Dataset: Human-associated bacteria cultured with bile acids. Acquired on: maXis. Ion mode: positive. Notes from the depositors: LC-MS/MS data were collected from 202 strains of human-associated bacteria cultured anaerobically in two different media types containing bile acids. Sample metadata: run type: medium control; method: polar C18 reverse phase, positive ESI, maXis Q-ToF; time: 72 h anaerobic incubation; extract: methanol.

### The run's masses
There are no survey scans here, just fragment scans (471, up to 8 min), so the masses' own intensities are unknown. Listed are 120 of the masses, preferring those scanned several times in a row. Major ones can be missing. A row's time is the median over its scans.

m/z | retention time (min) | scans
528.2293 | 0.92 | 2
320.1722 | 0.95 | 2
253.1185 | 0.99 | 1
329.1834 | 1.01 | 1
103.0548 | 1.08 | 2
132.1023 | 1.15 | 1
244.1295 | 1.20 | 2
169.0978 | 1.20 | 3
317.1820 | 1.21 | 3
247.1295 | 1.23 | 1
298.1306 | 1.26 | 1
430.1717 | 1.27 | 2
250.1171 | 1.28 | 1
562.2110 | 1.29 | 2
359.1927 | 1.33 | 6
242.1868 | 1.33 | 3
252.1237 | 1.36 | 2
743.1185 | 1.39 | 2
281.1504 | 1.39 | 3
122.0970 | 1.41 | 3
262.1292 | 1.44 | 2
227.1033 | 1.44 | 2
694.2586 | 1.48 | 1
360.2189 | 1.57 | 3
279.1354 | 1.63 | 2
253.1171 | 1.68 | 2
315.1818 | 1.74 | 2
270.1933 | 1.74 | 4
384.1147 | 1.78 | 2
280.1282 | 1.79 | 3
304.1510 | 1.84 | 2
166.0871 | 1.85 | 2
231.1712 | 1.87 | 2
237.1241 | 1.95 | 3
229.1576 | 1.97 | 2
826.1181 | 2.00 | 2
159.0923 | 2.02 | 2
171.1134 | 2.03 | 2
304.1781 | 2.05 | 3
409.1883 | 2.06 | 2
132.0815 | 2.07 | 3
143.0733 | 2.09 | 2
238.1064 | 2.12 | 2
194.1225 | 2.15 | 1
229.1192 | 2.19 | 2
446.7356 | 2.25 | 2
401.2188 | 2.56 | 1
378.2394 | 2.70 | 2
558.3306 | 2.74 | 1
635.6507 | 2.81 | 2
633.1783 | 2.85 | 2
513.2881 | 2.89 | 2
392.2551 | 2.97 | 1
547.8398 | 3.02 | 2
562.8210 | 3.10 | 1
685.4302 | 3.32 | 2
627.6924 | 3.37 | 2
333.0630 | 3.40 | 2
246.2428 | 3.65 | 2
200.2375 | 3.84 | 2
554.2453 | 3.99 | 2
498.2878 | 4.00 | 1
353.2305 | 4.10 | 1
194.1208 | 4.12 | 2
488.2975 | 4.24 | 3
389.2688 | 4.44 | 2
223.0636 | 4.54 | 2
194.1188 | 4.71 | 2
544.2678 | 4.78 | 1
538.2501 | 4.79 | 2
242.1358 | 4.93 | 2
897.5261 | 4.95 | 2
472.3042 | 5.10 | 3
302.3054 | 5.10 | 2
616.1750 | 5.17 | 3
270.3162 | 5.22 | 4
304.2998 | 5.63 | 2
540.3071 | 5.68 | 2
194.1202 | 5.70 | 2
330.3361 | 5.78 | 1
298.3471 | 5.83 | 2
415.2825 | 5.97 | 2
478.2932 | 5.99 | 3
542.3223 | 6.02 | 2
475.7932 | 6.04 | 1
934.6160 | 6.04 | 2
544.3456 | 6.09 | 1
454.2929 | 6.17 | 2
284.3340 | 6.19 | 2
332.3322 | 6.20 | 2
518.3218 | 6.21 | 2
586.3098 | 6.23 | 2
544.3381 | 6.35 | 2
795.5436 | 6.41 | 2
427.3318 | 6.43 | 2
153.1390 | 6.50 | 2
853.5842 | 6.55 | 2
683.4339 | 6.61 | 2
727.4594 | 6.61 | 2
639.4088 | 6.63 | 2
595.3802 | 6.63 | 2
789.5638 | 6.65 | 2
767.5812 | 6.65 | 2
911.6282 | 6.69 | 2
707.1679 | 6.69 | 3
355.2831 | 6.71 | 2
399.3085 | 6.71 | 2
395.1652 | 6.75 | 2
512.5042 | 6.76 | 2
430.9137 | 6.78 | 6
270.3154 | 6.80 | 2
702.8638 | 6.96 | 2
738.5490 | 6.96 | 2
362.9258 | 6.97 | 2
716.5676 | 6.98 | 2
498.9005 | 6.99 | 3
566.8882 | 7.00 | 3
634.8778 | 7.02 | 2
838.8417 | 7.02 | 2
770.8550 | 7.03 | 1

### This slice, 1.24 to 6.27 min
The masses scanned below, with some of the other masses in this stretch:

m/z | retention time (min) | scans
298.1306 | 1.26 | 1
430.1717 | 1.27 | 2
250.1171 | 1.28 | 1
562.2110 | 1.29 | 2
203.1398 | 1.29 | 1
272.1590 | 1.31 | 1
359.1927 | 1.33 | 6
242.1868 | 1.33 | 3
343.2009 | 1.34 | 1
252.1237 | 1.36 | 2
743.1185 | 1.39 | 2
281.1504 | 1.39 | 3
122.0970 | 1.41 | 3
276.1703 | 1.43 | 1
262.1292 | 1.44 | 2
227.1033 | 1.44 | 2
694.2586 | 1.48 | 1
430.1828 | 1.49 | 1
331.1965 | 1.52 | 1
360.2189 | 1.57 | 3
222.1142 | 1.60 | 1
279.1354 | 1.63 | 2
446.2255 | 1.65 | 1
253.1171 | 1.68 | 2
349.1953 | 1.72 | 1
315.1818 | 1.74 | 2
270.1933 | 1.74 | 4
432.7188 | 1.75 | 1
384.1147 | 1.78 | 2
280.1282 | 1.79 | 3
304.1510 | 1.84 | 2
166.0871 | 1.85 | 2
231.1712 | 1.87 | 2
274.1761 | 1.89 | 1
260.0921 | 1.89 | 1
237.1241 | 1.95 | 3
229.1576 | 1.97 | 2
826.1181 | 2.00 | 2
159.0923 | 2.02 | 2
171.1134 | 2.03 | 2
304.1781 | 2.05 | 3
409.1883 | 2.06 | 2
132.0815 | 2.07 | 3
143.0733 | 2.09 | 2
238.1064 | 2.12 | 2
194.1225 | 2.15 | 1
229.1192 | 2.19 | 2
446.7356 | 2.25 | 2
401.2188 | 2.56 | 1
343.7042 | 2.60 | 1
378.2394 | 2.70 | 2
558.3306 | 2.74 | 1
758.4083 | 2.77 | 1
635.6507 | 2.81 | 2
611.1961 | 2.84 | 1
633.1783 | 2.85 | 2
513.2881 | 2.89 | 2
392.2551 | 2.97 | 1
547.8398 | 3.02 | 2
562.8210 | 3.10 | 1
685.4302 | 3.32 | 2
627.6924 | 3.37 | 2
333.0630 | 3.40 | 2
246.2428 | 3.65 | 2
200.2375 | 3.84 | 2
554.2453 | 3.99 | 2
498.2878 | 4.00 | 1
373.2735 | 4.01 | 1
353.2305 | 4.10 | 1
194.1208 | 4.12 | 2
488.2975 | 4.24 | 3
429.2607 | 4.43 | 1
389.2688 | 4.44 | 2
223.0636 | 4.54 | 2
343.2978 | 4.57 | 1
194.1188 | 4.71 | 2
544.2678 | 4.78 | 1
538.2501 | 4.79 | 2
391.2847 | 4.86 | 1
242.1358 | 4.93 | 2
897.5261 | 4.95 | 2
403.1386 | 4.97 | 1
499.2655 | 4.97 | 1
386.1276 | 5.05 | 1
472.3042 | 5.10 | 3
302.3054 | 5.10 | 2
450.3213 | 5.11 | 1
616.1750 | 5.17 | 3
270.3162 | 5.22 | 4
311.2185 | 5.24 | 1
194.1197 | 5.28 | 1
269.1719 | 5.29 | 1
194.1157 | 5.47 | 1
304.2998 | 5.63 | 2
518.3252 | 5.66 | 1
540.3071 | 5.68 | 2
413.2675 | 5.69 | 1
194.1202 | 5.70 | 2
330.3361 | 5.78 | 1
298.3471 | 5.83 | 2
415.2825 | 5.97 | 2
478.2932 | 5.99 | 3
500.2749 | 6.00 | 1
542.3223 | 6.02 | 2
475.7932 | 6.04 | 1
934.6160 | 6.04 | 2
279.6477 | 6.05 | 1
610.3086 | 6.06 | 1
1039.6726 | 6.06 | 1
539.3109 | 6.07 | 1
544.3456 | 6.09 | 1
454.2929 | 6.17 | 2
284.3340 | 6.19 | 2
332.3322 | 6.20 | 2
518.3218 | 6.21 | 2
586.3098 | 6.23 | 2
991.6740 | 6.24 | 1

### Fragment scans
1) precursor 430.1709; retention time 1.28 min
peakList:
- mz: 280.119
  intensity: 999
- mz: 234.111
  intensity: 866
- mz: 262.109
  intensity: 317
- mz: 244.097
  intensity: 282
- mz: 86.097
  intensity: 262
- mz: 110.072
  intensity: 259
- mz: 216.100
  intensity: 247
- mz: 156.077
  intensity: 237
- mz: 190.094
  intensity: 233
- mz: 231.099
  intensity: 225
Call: Likely formula C19H27NO10 ([M+H]+, ion C19H28NO10+). This scan alone may not settle the call.
Peaks:
  86.097 C5H12N+
  234.111 C13H16NO3+
  262.109 C14H16NO4+
  280.119 C14H18NO5+

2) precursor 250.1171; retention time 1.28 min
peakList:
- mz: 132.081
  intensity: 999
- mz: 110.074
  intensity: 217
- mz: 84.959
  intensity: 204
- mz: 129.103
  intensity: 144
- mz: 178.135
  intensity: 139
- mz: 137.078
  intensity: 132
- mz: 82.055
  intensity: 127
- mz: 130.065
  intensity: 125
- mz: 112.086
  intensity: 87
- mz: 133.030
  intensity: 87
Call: Best ion formula, uncertain: C10H17N3NaO3+. This ion alone may not settle the call.
Peaks:
  129.103 C6H13N2O+
  132.081 C9H10N+
  133.030 C8H5O2+

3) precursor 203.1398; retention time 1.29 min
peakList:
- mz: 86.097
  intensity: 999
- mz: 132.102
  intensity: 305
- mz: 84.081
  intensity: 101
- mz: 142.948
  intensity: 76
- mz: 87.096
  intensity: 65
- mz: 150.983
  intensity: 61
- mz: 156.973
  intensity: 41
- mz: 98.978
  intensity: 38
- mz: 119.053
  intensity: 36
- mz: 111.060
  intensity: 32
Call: Tentatively Ala-Leu, CC(C)CC(NC(=O)C(C)N)C(=O)O or a related isomer (C9H18N2O3, [M+H]+).
Peaks:
  84.081 C5H10N+
  86.097 C5H12N+
  132.102 C6H14NO2+ (C3H5NO lost)

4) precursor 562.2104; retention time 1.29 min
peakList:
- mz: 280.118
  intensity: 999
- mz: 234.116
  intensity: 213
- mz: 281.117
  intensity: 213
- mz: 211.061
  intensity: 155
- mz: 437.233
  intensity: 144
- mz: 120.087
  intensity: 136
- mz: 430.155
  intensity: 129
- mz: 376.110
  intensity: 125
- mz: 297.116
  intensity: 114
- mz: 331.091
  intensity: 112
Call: Best ion formula, uncertain: C24H36NO14+. This scan alone may not settle the call.
Peaks:
  211.061 C10H11O5+
  280.118 C14H18NO5+
  281.117 C18H17O3+
  376.110 C11H22NO13+

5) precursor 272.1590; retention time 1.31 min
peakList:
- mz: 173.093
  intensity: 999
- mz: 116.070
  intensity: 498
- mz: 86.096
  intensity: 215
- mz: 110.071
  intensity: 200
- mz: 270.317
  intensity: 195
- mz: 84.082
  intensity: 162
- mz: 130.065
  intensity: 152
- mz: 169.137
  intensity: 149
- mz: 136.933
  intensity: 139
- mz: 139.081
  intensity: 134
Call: Likely formula C12H21N3O4 ([M+H]+, ion C12H22N3O4+). This scan alone may not settle the call.
Structure candidates for C12H21N3O4 [M+H]+, most likely first:
  Val-Gly-Pro, CC(C)C(N)C(=O)NCC(=O)N1CCCC1C(=O)O 33%
  none of these 67%
Peaks:
  84.082 C5H10N+
  86.096 C5H12N+
  110.071 C5H8N3+
  116.070 C5H10NO2+
  130.065 C9H8N+
  173.093 C7H13N2O3+ (C5H9NO lost)

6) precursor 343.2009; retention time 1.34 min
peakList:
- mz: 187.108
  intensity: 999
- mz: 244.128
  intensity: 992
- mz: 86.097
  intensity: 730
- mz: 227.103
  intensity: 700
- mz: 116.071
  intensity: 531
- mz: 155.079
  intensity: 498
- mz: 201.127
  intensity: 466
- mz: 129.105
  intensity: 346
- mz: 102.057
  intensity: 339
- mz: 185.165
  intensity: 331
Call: Best ion formula, uncertain: C15H27N4O5+. This scan alone may not settle the call.
Peaks:
  86.097 C5H12N+
  102.057 C4H8NO2+
  116.071 C5H10NO2+
  185.165 C10H21N2O+
  187.108 C8H15N2O3+
  227.103 C10H15N2O4+
  244.128 C10H18N3O4+ (C5H9NO lost)

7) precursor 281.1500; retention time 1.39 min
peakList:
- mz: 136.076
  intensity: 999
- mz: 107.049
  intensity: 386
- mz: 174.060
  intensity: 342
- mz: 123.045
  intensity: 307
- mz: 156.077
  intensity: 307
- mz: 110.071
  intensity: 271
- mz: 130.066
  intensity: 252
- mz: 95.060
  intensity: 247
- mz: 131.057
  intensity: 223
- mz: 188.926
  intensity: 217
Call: Likely formula C14H20N2O4 ([M+H]+, ion C14H21N2O4+). This scan alone may not settle the call.
Structure candidates for C14H20N2O4 [M+H]+, most likely first:
  2-(5-aminopentanoylamino)-3-(4-hydroxyphenyl)propanoic acid, NCCCCC(=O)NC(Cc1ccc(O)cc1)C(=O)O 18%
  CC(C)(N)CC(=O)NC(Cc1ccc(O)cc1)C(=O)O 7%
  2-(4-aminopentanoylamino)-3-(4-hydroxyphenyl)propanoic acid, CC(N)CCC(=O)NC(Cc1ccc(O)cc1)C(=O)O 6%
  2-(3-aminopentanoylamino)-3-(4-hydroxyphenyl)propanoic acid, CCC(N)CC(=O)NC(Cc1ccc(O)cc1)C(=O)O 4%
  CC(C)(CN)C(=O)NC(Cc1ccc(O)cc1)C(=O)O 4%
  none of these 61%
Peaks:
  95.060 C5H7N2+
  107.049 C7H7O+
  123.045 C7H7O2+
  130.066 C9H8N+
  136.076 C8H10NO+

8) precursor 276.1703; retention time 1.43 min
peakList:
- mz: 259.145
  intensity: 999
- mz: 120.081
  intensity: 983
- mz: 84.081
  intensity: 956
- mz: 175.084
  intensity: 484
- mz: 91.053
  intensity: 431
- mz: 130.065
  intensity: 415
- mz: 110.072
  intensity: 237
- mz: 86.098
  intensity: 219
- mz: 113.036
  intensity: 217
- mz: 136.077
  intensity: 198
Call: Likely formula C15H21N3O2 ([M+H]+, ion C15H22N3O2+). This scan alone may not settle the call.
Structure candidates, most likely first:
  3-(4-aminobutyl)-6-benzylpiperazine-2,5-dione, NCCCCC1NC(=O)C(Cc2ccccc2)NC1=O as [M+H]+ 28%
  Lysylphenylalanine, NCCCCC(N)C(=O)NC(Cc1ccccc1)C(=O)O as [M+H-H2O]+ 3%
  none of these 69%
Peaks:
  84.081 C5H10N+
  86.098 C5H12N+
  110.072 C5H8N3+
  113.036 C4H5N2O2+
  120.081 C8H10N+
  130.065 C9H8N+
  136.077 C8H10NO+
  259.145 C15H19N2O2+ (NH3 lost)

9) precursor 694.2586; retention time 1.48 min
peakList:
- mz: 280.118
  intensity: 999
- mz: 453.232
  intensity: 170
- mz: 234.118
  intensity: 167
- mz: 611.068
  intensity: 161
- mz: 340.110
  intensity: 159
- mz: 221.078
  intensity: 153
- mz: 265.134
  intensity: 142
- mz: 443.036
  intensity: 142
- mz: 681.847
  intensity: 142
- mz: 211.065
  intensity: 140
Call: Best ion formula, uncertain: C29H44NO18+. This scan alone may not settle the call.
Peaks:
  280.118 C14H18NO5+
  443.036 C13H15O17+

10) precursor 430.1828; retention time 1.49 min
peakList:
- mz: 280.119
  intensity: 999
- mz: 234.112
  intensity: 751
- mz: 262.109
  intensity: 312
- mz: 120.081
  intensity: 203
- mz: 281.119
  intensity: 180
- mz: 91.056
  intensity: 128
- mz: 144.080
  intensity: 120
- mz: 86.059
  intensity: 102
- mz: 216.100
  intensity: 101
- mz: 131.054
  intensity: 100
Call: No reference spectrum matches. Tentative formulas, best first: C18H28N3O9+ 0.10. Fragments with one fitting formula: 86.059 C4H8NO+.

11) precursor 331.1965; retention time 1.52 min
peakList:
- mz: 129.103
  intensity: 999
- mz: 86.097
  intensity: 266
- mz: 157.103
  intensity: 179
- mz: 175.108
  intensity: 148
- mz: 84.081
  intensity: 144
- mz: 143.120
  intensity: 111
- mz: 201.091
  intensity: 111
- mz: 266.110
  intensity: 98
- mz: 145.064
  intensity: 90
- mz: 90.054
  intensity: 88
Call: Best ion formula, uncertain: C14H27N4O5+. This scan alone may not settle the call.
Peaks:
  84.081 C5H10N+
  86.097 C5H12N+
  90.054 C3H8NO2+
  129.103 C6H13N2O+
  143.120 C7H15N2O+
  145.064 C10H9O+
  157.103 C12H13+
  175.108 C7H15N2O3+

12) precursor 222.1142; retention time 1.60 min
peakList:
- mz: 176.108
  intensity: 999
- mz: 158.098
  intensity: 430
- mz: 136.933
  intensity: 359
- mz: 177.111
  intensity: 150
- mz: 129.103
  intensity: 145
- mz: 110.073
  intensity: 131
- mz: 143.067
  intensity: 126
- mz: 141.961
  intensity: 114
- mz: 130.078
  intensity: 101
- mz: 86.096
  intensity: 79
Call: Best ion formula, uncertain: C12H16NO3+.
Peaks:
  86.096 C5H12N+
  158.098 C11H12N+ (CH2O2 + H2O lost)
  176.108 C11H14NO+ (CH2O2 lost)

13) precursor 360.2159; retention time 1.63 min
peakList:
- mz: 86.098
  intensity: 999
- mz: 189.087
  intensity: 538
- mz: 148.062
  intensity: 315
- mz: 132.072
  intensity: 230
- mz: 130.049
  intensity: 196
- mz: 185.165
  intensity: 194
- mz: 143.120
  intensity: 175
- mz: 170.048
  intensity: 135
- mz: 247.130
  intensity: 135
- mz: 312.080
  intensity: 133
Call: Tentatively Leu-Val-Glu, CC(C)CC(N)C(=O)NC(C(=O)NC(CCC(=O)O)C(=O)O)C(C)C or a related isomer (C16H29N3O6, [M+H]+). This scan alone may not settle the call.
Structure candidates for C16H29N3O6 [M+H]+, most likely first:
  Leu-Val-Glu, CC(C)CC(N)C(=O)NC(C(=O)NC(CCC(=O)O)C(=O)O)C(C)C 26%
  Ile-Val-Glu, CCC(C)C(N)C(=O)NC(C(=O)NC(CCC(=O)O)C(=O)O)C(C)C 11%
  none of these 63%
Peaks:
  86.098 C5H12N+
  130.049 C5H8NO3+
  148.062 C5H10NO4+
  185.165 C10H21N2O+
  189.087 C7H13N2O4+
  247.130 C10H19N2O5+

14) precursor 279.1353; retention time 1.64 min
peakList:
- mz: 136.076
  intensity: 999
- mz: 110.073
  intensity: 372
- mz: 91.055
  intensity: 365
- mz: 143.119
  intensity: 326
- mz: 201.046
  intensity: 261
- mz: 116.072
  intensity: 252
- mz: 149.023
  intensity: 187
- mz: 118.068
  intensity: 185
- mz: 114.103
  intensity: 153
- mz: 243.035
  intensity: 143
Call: Tentatively tyrosyl-proline, NC(Cc1ccc(O)cc1)C(=O)N1CCCC1C(=O)O or a related isomer (C14H18N2O4, [M+H]+). Likely class: Carboxylic acids and derivatives. This scan alone may not settle the call.
Structure candidates for C14H18N2O4 [M+H]+, most likely first:
  tyrosyl-proline, NC(Cc1ccc(O)cc1)C(=O)N1CCCC1C(=O)O 16%
  none of these 84%
Peaks:
  91.055 C7H7+
  116.072 C5H10NO2+
  136.076 C8H10NO+
  143.119 C7H15N2O+
  149.023 C8H5O3+

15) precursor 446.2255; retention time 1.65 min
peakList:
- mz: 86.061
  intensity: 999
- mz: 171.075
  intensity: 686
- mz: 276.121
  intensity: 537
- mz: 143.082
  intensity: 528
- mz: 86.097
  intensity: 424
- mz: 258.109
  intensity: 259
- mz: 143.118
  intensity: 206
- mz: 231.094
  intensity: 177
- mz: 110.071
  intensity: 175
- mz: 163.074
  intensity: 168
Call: Likely formula C18H31N5O8 ([M+H]+, ion C18H32N5O8+). This scan alone may not settle the call.
Peaks:
  86.061 C4H8NO+
  86.097 C5H12N+
  110.071 C5H8N3+
  143.082 C6H11N2O2+
  143.118 C7H15N2O+
  258.109 C10H16N3O5+

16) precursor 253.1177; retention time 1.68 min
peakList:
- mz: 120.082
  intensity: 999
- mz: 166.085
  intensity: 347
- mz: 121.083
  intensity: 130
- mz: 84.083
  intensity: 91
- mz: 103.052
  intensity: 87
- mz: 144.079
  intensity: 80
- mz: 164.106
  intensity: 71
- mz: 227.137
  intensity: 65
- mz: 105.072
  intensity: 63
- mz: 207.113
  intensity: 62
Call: Likely formula C12H16N2O4 ([M+H]+, ion C12H17N2O4+).
Peaks:
  103.052 C3H7N2O2+
  105.072 C8H9+
  120.082 C8H10N+
  144.079 C10H10N+
  164.106 C10H14NO+ (C2H3NO3 lost)
  166.085 C9H12NO2+ (C3H5NO2 lost)
  207.113 C11H15N2O2+ (CH2O2 lost)

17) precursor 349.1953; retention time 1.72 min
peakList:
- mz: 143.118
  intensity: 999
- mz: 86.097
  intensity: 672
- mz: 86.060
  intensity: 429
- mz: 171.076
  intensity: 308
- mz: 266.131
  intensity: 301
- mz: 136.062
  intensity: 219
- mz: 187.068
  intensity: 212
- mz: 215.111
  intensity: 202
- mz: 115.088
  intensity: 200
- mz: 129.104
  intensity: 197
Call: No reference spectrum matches. No confident formula. Fragments with one fitting formula: 129.104 C6H13N2O+, 115.088 C5H11N2O+, 86.097 C5H12N+, 86.060 C4H8NO+. Commonly read as 86.097 (leucine or isoleucine immonium), though other structures fit.

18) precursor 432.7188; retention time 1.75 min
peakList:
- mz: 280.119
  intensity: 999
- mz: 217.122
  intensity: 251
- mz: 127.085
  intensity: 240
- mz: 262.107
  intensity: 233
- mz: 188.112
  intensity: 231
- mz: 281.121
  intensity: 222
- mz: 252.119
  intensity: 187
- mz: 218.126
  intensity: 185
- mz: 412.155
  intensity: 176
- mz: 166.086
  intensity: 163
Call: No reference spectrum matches. No confident formula.

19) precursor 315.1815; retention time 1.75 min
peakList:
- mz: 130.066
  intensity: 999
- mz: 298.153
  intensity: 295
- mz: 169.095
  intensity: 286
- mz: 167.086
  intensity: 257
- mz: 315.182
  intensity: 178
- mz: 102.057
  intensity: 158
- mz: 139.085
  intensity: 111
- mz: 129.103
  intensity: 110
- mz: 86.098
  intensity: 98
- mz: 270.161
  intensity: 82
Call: Best ion formula, uncertain: C17H23N4O2+.
Peaks:
  86.098 C5H12N+
  129.103 C6H13N2O+
  130.066 C9H8N+
  167.086 C13H11+
  270.161 C16H20N3O+ (CH3NO lost)
  298.153 C17H20N3O2+ (NH3 lost)
  315.182 C17H23N4O2+ precursor

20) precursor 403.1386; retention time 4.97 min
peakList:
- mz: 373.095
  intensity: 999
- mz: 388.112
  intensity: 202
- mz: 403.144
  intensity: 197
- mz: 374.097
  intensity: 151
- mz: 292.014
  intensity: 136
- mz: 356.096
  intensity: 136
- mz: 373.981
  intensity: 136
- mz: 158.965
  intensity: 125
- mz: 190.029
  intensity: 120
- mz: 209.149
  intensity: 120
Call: Likely formula C21H22O8 ([M+H]+, ion C21H23O8+). Likely class: Flavonoids.
Peaks:
  373.095 C19H17O8+ (C2H6 lost)
  403.144 C21H23O8+ precursor

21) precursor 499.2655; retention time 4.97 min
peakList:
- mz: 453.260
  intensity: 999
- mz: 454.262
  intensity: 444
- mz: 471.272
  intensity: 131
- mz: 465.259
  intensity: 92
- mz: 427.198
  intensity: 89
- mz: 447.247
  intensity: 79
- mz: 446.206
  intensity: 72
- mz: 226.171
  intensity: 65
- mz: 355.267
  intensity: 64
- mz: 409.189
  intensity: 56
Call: Best ion formula, uncertain: C29H39O7+. This scan alone may not settle the call.
Peaks:
  355.267 C24H35O2+
  453.260 C28H37O5+ (CH2O2 lost)
  471.272 C28H39O6+ (CO lost)

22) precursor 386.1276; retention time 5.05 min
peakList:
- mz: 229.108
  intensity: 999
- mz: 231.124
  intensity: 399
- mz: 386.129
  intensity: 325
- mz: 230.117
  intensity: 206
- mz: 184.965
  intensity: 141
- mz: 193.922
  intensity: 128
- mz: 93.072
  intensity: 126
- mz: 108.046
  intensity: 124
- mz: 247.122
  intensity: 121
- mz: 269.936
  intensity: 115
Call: Best ion formula, uncertain: C18H20N5O3S+.
Peaks:
  93.072 C7H9+
  230.117 C14H16NO2+
  231.124 C12H15N4O+
  386.129 C18H20N5O3S+ precursor

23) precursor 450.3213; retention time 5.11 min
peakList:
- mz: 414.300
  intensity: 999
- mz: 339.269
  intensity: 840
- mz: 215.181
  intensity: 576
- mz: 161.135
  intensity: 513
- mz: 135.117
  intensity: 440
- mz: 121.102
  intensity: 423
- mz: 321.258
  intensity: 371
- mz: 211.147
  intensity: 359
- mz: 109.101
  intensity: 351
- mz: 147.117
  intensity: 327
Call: [M+H]+ of C26H43NO5, probably Glycoursodeoxycholic acid, CC(CCC(=O)NCC(=O)O)C1CCC2C3C(O)CC4CC(O)CCC4(C)C3CCC12C.
Structure candidates for C26H43NO5 [M+H]+, most likely first:
  Glycoursodeoxycholic acid, CC(CCC(=O)NCC(=O)O)C1CCC2C3C(O)CC4CC(O)CCC4(C)C3CCC12C 81%
  glycodeoxycholic acid, CC(CCC(=O)NCC(=O)O)C1CCC2C3CCC4CC(O)CCC4(C)C3CC(O)C12C 3%
  none of these 16%
Peaks:
  109.101 C8H13+
  121.102 C9H13+
  135.117 C10H15+
  147.117 C11H15+
  161.135 C12H17+
  211.147 C16H19+
  215.181 C16H23+
  321.258 C24H33+
  339.269 C24H35O+
  414.300 C26H40NO3+ (2 H2O lost)

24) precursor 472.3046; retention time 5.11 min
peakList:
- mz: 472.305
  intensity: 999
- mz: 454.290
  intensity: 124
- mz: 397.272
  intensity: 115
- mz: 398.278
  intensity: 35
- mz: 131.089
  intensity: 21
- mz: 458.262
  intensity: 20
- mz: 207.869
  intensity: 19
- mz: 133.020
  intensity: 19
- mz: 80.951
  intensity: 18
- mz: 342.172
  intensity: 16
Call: Elutes with scan 23, and the two masses fit one molecule, C26H43NO5, as [M+H]+ there and [M+Na]+ here. From this scan alone: Tentatively glycodeoxycholic acid, CC(CCC(=O)NCC(=O)O)C1CCC2C3CCC4CC(O)CCC4(C)C3CC(O)C12C or a related isomer (C26H43NO5, [M+Na]+).

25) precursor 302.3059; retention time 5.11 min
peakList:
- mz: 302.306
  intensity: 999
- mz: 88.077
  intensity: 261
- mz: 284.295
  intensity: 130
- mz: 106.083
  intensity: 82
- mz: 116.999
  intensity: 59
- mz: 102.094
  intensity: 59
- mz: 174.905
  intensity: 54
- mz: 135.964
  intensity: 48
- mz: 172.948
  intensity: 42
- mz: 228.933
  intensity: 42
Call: Composition C18H40NO2+; not identified further.

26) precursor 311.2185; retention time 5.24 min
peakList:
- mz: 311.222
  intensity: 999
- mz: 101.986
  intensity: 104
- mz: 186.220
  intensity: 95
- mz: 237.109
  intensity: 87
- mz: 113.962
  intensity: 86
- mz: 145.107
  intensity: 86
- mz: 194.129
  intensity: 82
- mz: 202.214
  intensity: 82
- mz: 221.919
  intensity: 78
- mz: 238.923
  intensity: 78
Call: Best ion formula, uncertain: C16H32NaO4+. This ion alone may not settle the call.

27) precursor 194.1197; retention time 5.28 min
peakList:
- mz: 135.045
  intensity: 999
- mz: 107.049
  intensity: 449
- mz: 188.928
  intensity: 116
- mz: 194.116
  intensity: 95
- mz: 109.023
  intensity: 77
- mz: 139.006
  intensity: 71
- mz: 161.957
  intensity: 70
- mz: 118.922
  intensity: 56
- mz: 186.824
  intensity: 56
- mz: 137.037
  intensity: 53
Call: Composition C11H16NO2+; not identified further. This scan alone may not settle the call.
Structure candidates, most likely first:
  (4-carboxyphenyl)methyl-trimethylazanium, C[N+](C)(C)Cc1ccc(C(=O)O)cc1 as [M]+ 13%
  2-phenyl-2-(trimethylazaniumyl)acetate, C[N+](C)(C)C(C(=O)[O-])c1ccccc1 as [M+H]+ 3%
  C[N+](C)(C)CC(=O)c1ccc(O)cc1 as [M]+ (in silico) 3%
  none of these 81%
Peaks:
  107.049 C7H7O+ (C4H9NO lost)
  135.045 C8H7O2+ (C3H9N lost)
  194.116 C11H16NO2+ precursor

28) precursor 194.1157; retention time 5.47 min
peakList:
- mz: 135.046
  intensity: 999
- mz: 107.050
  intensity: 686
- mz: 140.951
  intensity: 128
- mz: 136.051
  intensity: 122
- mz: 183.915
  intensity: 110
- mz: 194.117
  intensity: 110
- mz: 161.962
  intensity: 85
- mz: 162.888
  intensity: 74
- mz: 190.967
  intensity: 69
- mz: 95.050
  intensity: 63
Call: Composition C11H16NO2+; not identified further. This scan alone may not settle the call.
Structure candidates, most likely first:
  (4-carboxyphenyl)methyl-trimethylazanium, C[N+](C)(C)Cc1ccc(C(=O)O)cc1 as [M]+ 11%
  2-phenyl-2-(trimethylazaniumyl)acetate, C[N+](C)(C)C(C(=O)[O-])c1ccccc1 as [M+H]+ 3%
  C[N+](C)(C)CC(=O)c1ccc(O)cc1 as [M]+ (in silico) 3%
  none of these 83%
Peaks:
  95.050 C6H7O+ (C5H9NO lost)
  107.050 C7H7O+ (C4H9NO lost)
  135.046 C8H7O2+ (C3H9N lost)
  194.117 C11H16NO2+ precursor

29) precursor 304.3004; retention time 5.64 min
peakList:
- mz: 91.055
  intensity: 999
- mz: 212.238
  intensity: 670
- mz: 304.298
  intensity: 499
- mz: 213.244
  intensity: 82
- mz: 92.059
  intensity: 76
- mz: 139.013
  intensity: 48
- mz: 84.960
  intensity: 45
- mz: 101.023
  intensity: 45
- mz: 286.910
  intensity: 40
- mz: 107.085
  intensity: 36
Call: Likely Benzododecinium, CCCCCCCCCCCC[N+](C)(C)Cc1ccccc1 or a close isomer (C21H38N, [M]+). This scan alone may not settle the call.
Peaks:
  91.055 C7H7+
  212.238 C14H30N+ (C7H8 lost)
  304.298 C21H38N+ precursor

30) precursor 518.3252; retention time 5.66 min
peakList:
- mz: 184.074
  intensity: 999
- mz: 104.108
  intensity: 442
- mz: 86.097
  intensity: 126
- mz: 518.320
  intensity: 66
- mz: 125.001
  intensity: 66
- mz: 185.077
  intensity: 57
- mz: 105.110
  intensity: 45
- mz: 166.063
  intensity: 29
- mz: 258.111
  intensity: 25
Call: Fragments are those of a lysophosphatidylcholine. Mass fits LPC 18:3, C26H48NO7P, as [M+H]+.
Peaks:
  86.097 C5H12N+
  104.108 C5H14NO+
  125.001 C2H6O4P+
  518.320 C26H49NO7P+ precursor

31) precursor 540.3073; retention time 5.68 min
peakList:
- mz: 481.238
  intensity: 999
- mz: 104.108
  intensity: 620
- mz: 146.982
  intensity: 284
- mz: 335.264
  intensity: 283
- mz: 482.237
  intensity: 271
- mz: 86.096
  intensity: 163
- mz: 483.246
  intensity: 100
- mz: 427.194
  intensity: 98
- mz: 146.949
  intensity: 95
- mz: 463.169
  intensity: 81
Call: Comes out with scan 30, and together they fit one molecule, C26H48NO7P, as [M+H]+ there and [M+Na]+ here. So this ion is probably C26H48NNaO7P+.
Peaks:
  86.096 C5H12N+
  104.108 C5H14NO+
  146.949 C3O5P+
  146.982 C2H5NaO4P+
  481.238 C23H39NaO7P+ (C3H9N lost)

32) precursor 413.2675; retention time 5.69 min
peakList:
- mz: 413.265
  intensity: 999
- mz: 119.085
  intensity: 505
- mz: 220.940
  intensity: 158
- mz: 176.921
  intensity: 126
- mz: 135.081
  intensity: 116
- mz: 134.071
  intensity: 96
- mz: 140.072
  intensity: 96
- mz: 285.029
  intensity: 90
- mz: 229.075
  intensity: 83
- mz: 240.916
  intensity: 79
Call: Tentatively 7alpha-hydroxy-3-oxo-5beta-cholan-24-oate, CC(CCC(=O)O)C1CCC2C3C(O)CC4CC(=O)CCC4(C)C3CCC12C or a related isomer (C24H38O4, [M+Na]+). This scan alone may not settle the call.
Structure candidates for C24H38O4 [M+Na]+, most likely first:
  7alpha-hydroxy-3-oxo-5beta-cholan-24-oate, CC(CCC(=O)O)C1CCC2C3C(O)CC4CC(=O)CCC4(C)C3CCC12C 19%
  CC(CCC(=O)O)C1CCC2C3CC(=O)C4CC(O)CCC4(C)C3CCC12C 12%
  Apocholic acid, CC(CCC(=O)O)C1CCC2=C3CCC4CC(O)CCC4(C)C3CC(O)C21C 10%
  3beta-Hydroxy-11-oxo-5beta-cholan-24-oic Acid, CC(CCC(=O)O)C1CCC2C3CCC4CC(O)CCC4(C)C3C(=O)CC12C 5%
  none of these 54%
Peaks:
  135.081 C9H11O+
  413.265 C24H38NaO4+ precursor

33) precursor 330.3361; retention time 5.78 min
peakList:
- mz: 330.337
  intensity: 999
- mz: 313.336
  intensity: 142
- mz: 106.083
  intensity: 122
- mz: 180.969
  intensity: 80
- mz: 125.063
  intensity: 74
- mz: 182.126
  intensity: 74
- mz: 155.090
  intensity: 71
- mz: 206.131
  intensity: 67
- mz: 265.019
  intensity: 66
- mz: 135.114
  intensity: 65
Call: Composition C20H44NO2+; not identified further. This scan alone may not settle the call.

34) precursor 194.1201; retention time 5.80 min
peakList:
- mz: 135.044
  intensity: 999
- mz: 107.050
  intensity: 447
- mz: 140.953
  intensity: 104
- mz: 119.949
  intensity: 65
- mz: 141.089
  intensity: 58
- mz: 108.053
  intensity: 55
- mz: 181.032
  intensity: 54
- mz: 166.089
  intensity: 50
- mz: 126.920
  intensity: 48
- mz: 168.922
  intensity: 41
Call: Composition C11H16NO2+; not identified further. This scan alone may not settle the call.
Structure candidates, most likely first:
  (4-carboxyphenyl)methyl-trimethylazanium, C[N+](C)(C)Cc1ccc(C(=O)O)cc1 as [M]+ 13%
  2-phenyl-2-(trimethylazaniumyl)acetate, C[N+](C)(C)C(C(=O)[O-])c1ccccc1 as [M+H]+ 3%
  C[N+](C)(C)CC(=O)c1ccc(O)cc1 as [M]+ (in silico) 3%
  none of these 81%
Peaks:
  107.050 C7H7O+ (C4H9NO lost)
  135.044 C8H7O2+ (C3H9N lost)

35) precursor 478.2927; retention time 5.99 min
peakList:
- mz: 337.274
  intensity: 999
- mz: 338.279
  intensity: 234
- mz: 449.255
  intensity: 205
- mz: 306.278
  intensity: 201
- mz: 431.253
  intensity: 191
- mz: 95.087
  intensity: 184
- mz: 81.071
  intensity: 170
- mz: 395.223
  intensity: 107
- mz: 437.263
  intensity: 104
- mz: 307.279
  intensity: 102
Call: Level 3: LPE 18:2 | C23H44NO7P | [M+H]+. The chain is known only by its carbons and double bonds.
Peaks:
  81.071 C6H9+
  95.087 C7H11+
  306.278 C20H36NO+
  337.274 C21H37O3+
  395.223 C18H36O7P+ (C5H9N lost)
  431.253 C22H40O6P+ (CH5NO lost)
  437.263 C21H42O7P+ (C2H3N lost)

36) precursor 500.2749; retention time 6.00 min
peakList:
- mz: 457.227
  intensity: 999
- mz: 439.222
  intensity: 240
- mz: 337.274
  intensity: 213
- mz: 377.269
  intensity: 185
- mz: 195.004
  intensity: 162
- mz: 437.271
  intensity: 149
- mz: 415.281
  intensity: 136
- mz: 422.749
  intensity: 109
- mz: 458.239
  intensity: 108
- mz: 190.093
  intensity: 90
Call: Appears at about the same time as scan 35, and together they fit one molecule, C23H44NO7P, as [M+H]+ there and [M+Na]+ here. The ion is then C23H44NNaO7P+.

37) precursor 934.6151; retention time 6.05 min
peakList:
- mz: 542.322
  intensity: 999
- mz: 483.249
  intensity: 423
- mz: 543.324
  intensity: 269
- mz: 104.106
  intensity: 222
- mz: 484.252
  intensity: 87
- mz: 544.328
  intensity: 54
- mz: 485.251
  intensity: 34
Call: Best ion formula, uncertain: C50H90NNaO11P+. This ion alone may not settle the call.
Peaks:
  104.106 C5H14NO+

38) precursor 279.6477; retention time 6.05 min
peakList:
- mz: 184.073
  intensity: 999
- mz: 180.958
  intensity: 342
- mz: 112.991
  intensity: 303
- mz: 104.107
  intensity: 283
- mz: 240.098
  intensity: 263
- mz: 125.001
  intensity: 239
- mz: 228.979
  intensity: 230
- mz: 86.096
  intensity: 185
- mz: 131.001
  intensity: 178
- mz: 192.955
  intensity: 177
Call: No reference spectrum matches. No confident formula.

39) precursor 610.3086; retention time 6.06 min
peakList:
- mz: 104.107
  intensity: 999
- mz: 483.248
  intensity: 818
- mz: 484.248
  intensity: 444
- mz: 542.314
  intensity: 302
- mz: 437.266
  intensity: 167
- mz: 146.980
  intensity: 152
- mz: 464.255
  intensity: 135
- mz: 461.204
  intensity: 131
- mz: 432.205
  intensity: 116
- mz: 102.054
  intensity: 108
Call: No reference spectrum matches. No confident formula. Precursor loses C6H10O4 to 464.255. Fragments with one fitting formula: 104.107 C5H14NO+, 102.054 C4H8NO2+. Commonly read as 104.107 (choline), though other structures fit.

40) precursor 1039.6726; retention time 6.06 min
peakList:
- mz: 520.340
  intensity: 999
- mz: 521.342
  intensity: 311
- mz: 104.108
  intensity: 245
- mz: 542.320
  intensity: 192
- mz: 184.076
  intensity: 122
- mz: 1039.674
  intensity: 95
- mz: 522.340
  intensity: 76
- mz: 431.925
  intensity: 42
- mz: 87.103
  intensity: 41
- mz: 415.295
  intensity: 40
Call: Best ion formula, uncertain: C52H101N2O14P2+. Much of the strong signal is not assigned to this ion.

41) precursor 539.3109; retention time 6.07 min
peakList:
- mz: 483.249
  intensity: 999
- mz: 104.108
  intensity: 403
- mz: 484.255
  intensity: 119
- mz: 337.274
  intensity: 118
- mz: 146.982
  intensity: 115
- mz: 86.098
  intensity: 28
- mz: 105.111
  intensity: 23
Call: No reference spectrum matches. No confident formula. Precursor loses C4H8 to 483.249. Fragments with one fitting formula: 104.108 C5H14NO+. Commonly read as 104.108 (choline), though other structures fit.

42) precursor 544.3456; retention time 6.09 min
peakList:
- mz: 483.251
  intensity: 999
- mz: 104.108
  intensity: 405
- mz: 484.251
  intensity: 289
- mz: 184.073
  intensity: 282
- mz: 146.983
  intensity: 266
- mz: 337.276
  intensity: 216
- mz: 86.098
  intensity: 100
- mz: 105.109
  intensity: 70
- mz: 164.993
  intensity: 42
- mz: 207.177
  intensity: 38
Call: Best ion formula, uncertain: C28H51NO7P+. This scan alone may not settle the call. Much of the strong signal is not assigned to this ion.

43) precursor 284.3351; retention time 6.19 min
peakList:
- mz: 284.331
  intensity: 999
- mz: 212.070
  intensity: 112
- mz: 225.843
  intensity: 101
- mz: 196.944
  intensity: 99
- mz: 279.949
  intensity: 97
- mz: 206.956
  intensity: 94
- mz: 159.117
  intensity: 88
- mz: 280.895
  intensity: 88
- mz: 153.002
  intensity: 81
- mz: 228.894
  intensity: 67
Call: Best ion formula, uncertain: C19H42N+. This scan alone may not settle the call.

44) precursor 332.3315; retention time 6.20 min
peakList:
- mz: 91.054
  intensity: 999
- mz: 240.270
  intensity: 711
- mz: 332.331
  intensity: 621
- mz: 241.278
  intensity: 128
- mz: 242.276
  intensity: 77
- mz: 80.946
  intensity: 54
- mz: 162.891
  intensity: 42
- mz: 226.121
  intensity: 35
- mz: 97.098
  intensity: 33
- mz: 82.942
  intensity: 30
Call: Tentatively Benzyl-dimethyl-tetradecylammonium, CCCCCCCCCCCCCC[N+](C)(C)Cc1ccccc1 or a related isomer (C23H42N, [M]+). This scan alone may not settle the call.
Peaks:
  91.054 C7H7+
  240.270 C16H34N+ (C7H8 lost)
  332.331 C23H42N+ precursor

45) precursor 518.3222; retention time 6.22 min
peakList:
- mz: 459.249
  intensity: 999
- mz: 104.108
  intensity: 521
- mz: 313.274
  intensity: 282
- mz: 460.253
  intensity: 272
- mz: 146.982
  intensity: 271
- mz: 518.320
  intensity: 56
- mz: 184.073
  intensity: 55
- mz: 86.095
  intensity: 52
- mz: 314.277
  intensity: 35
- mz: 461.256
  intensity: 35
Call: C24H50NO7P, seen as [M+Na]+: LPC 16:0. Branching and the place of the chain on the backbone are not determined.
Peaks:
  86.095 C5H12N+
  104.108 C5H14NO+
  146.982 C2H5NaO4P+
  313.274 C19H37O3+
  459.249 C21H41NaO7P+ (C3H9N lost)
  518.320 C24H50NNaO7P+ precursor

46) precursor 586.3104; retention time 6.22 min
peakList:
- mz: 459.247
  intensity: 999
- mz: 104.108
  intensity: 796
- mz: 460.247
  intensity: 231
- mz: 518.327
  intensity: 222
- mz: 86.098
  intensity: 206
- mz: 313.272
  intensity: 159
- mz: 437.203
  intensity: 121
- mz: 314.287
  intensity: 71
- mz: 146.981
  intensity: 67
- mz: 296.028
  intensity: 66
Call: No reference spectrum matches. No confident formula. Fragments with one fitting formula: 104.108 C5H14NO+, 86.098 C5H12N+. Commonly read as 104.108 (choline), 86.098 (leucine or isoleucine immonium), though other structures fit.

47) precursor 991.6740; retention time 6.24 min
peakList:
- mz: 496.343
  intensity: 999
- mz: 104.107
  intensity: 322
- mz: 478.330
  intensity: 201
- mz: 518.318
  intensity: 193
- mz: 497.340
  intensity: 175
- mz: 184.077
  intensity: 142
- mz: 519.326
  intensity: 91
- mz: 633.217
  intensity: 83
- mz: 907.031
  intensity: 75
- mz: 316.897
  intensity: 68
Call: Comes out with scan 45, and together they fit one molecule, C24H50NO7P, as [M+Na]+ there and [2M+H]+ here. That would make the ion C48H101N2O14P2+.
Peaks:
  104.107 C5H14NO+
  184.077 C12H10NO+

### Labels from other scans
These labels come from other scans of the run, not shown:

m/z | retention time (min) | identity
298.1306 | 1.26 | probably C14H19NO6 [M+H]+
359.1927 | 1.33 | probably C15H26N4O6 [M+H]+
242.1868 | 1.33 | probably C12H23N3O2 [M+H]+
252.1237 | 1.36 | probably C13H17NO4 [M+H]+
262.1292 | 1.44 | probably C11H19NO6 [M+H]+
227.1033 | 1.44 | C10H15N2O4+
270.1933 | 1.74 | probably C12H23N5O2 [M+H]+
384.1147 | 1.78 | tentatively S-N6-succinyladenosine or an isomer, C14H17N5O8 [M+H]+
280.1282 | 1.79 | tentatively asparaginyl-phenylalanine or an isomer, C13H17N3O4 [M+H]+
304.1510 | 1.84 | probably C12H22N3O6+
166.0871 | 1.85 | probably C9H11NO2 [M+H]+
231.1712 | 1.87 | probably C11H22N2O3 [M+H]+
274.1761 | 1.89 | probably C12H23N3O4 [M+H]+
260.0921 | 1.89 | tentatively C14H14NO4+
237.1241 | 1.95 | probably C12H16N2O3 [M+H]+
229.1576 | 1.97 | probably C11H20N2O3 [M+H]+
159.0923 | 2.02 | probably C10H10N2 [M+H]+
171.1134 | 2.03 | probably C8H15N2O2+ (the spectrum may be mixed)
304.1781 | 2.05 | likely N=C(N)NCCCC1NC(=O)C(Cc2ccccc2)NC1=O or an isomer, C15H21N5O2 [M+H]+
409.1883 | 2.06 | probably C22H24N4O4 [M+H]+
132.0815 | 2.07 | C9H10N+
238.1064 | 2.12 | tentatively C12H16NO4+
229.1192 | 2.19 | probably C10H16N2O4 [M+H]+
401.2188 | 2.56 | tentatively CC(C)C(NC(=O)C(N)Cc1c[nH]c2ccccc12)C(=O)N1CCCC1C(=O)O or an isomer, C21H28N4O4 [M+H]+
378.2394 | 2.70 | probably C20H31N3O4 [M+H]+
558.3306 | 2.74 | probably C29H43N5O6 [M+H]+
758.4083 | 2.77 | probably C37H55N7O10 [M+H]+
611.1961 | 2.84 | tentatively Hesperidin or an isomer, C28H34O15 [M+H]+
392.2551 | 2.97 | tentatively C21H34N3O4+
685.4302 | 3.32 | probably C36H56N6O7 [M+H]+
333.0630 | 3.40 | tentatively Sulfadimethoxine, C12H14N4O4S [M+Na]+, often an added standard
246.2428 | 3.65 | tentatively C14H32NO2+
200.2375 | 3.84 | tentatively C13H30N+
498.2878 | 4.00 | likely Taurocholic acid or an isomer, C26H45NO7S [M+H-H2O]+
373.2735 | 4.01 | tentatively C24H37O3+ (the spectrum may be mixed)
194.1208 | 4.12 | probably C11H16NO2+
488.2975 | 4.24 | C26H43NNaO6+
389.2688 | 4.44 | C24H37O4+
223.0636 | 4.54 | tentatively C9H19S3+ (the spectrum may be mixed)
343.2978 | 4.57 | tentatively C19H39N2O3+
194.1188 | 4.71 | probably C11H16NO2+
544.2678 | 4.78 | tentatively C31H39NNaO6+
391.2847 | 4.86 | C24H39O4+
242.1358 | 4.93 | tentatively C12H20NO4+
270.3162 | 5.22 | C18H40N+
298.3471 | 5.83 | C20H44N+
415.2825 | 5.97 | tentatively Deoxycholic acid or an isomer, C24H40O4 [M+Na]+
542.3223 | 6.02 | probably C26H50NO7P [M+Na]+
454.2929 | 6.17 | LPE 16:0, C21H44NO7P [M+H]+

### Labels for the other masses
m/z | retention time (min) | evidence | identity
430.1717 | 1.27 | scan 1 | probably C19H27NO10 [M+H]+
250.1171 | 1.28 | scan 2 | tentatively C10H17N3NaO3+
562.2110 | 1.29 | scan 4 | tentatively C24H36NO14+
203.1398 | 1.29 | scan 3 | tentatively Ala-Leu or an isomer, C9H18N2O3 [M+H]+
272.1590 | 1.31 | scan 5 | probably C12H21N3O4 [M+H]+
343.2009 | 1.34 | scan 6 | tentatively C15H27N4O5+
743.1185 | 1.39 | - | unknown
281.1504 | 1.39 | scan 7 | probably C14H20N2O4 [M+H]+
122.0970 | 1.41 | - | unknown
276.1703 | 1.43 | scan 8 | probably C15H21N3O2 [M+H]+
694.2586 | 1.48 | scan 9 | tentatively C29H44NO18+
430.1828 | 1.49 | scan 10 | unknown
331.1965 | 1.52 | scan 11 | tentatively C14H27N4O5+
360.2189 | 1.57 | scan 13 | tentatively Leu-Val-Glu or an isomer, C16H29N3O6 [M+H]+
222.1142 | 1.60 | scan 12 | tentatively C12H16NO3+
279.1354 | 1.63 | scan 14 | tentatively tyrosyl-proline or an isomer, C14H18N2O4 [M+H]+
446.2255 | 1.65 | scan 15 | probably C18H31N5O8 [M+H]+
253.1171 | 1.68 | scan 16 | probably C12H16N2O4 [M+H]+
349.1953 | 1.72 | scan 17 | unknown
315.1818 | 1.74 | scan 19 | tentatively C17H23N4O2+
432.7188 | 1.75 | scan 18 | unknown
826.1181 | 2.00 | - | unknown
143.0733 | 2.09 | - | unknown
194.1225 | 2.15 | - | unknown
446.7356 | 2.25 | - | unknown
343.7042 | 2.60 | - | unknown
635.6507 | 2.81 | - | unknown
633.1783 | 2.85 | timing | probably [M+Na]+ of the molecule that gives 611.1961 (tentatively Hesperidin or an isomer)
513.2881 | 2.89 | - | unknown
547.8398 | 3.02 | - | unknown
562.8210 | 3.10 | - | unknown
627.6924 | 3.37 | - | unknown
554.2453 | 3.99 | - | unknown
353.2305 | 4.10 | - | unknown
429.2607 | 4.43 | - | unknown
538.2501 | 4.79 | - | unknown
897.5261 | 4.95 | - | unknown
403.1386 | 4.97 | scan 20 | probably C21H22O8 [M+H]+
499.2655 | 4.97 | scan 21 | tentatively C29H39O7+
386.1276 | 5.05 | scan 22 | tentatively C18H20N5O3S+
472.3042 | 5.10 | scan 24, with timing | tentatively glycodeoxycholic acid or an isomer, C26H43NO5 [M+Na]+, though it may just be [M+Na]+ of the molecule that gives 450.3213 (likely Glycoursodeoxycholic acid)
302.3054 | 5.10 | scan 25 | probably C18H40NO2+
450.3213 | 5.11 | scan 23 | likely Glycoursodeoxycholic acid, C26H43NO5 [M+H]+
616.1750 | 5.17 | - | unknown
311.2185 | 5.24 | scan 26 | tentatively C16H32NaO4+
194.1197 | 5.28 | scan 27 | probably C11H16NO2+
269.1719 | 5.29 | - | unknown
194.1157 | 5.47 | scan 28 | probably C11H16NO2+
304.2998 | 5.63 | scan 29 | likely Benzododecinium or an isomer, C21H38N [M]+, usually a lab contaminant
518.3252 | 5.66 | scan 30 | LPC 18:3, C26H48NO7P [M+H]+
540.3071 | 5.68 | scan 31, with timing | probably [M+Na]+ of the molecule that gives 518.3252 (LPC 18:3)
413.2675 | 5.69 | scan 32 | tentatively 7alpha-hydroxy-3-oxo-5beta-cholan-24-oate or an isomer, C24H38O4 [M+Na]+
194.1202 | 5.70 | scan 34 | probably C11H16NO2+
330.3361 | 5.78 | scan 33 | probably C20H44NO2+
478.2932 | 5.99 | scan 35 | LPE 18:2, C23H44NO7P [M+H]+
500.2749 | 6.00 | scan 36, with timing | probably [M+Na]+ of the molecule that gives 478.2932 (LPE 18:2)
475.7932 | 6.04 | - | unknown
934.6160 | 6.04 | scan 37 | tentatively C50H90NNaO11P+
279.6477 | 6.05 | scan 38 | unknown
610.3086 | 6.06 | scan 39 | unknown
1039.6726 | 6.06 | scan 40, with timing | probably [2M+H]+ of the molecule that gives 542.3223 (C26H50NO7P)
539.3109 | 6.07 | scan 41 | unknown
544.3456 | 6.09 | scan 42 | tentatively C28H51NO7P+ (the spectrum may be mixed)
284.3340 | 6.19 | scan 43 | tentatively C19H42N+
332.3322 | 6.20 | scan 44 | tentatively Benzyl-dimethyl-tetradecylammonium or an isomer, C23H42N [M]+, usually a lab contaminant
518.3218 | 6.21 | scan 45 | putatively LPC 16:0, C24H50NO7P [M+Na]+
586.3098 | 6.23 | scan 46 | unknown
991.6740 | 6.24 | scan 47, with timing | probably [2M+H]+ of the molecule that gives 518.3218 (putatively LPC 16:0)

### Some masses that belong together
- At 2.84 min, 2 masses probably come from one molecule, tentatively Hesperidin or an isomer (C28H34O15): 611.1961 [M+H]+ and 633.1783 [M+Na]+.
- At 5.66 min, 2 masses probably come from one molecule, LPC 18:3 (C26H48NO7P): 518.3252 [M+H]+ and 540.3071 [M+Na]+.
- At 5.99 min, 2 masses probably come from one molecule, LPE 18:2 (C23H44NO7P): 478.2932 [M+H]+ and 500.2749 [M+Na]+.
- At 6.02 min, 2 masses probably come from one molecule, C26H50NO7P: 542.3223 [M+Na]+ and 1039.6726 [2M+H]+.
- At 6.21 min, 2 masses probably come from one molecule, putatively LPC 16:0 (C24H50NO7P): 518.3218 [M+Na]+ and 991.6740 [2M+H]+.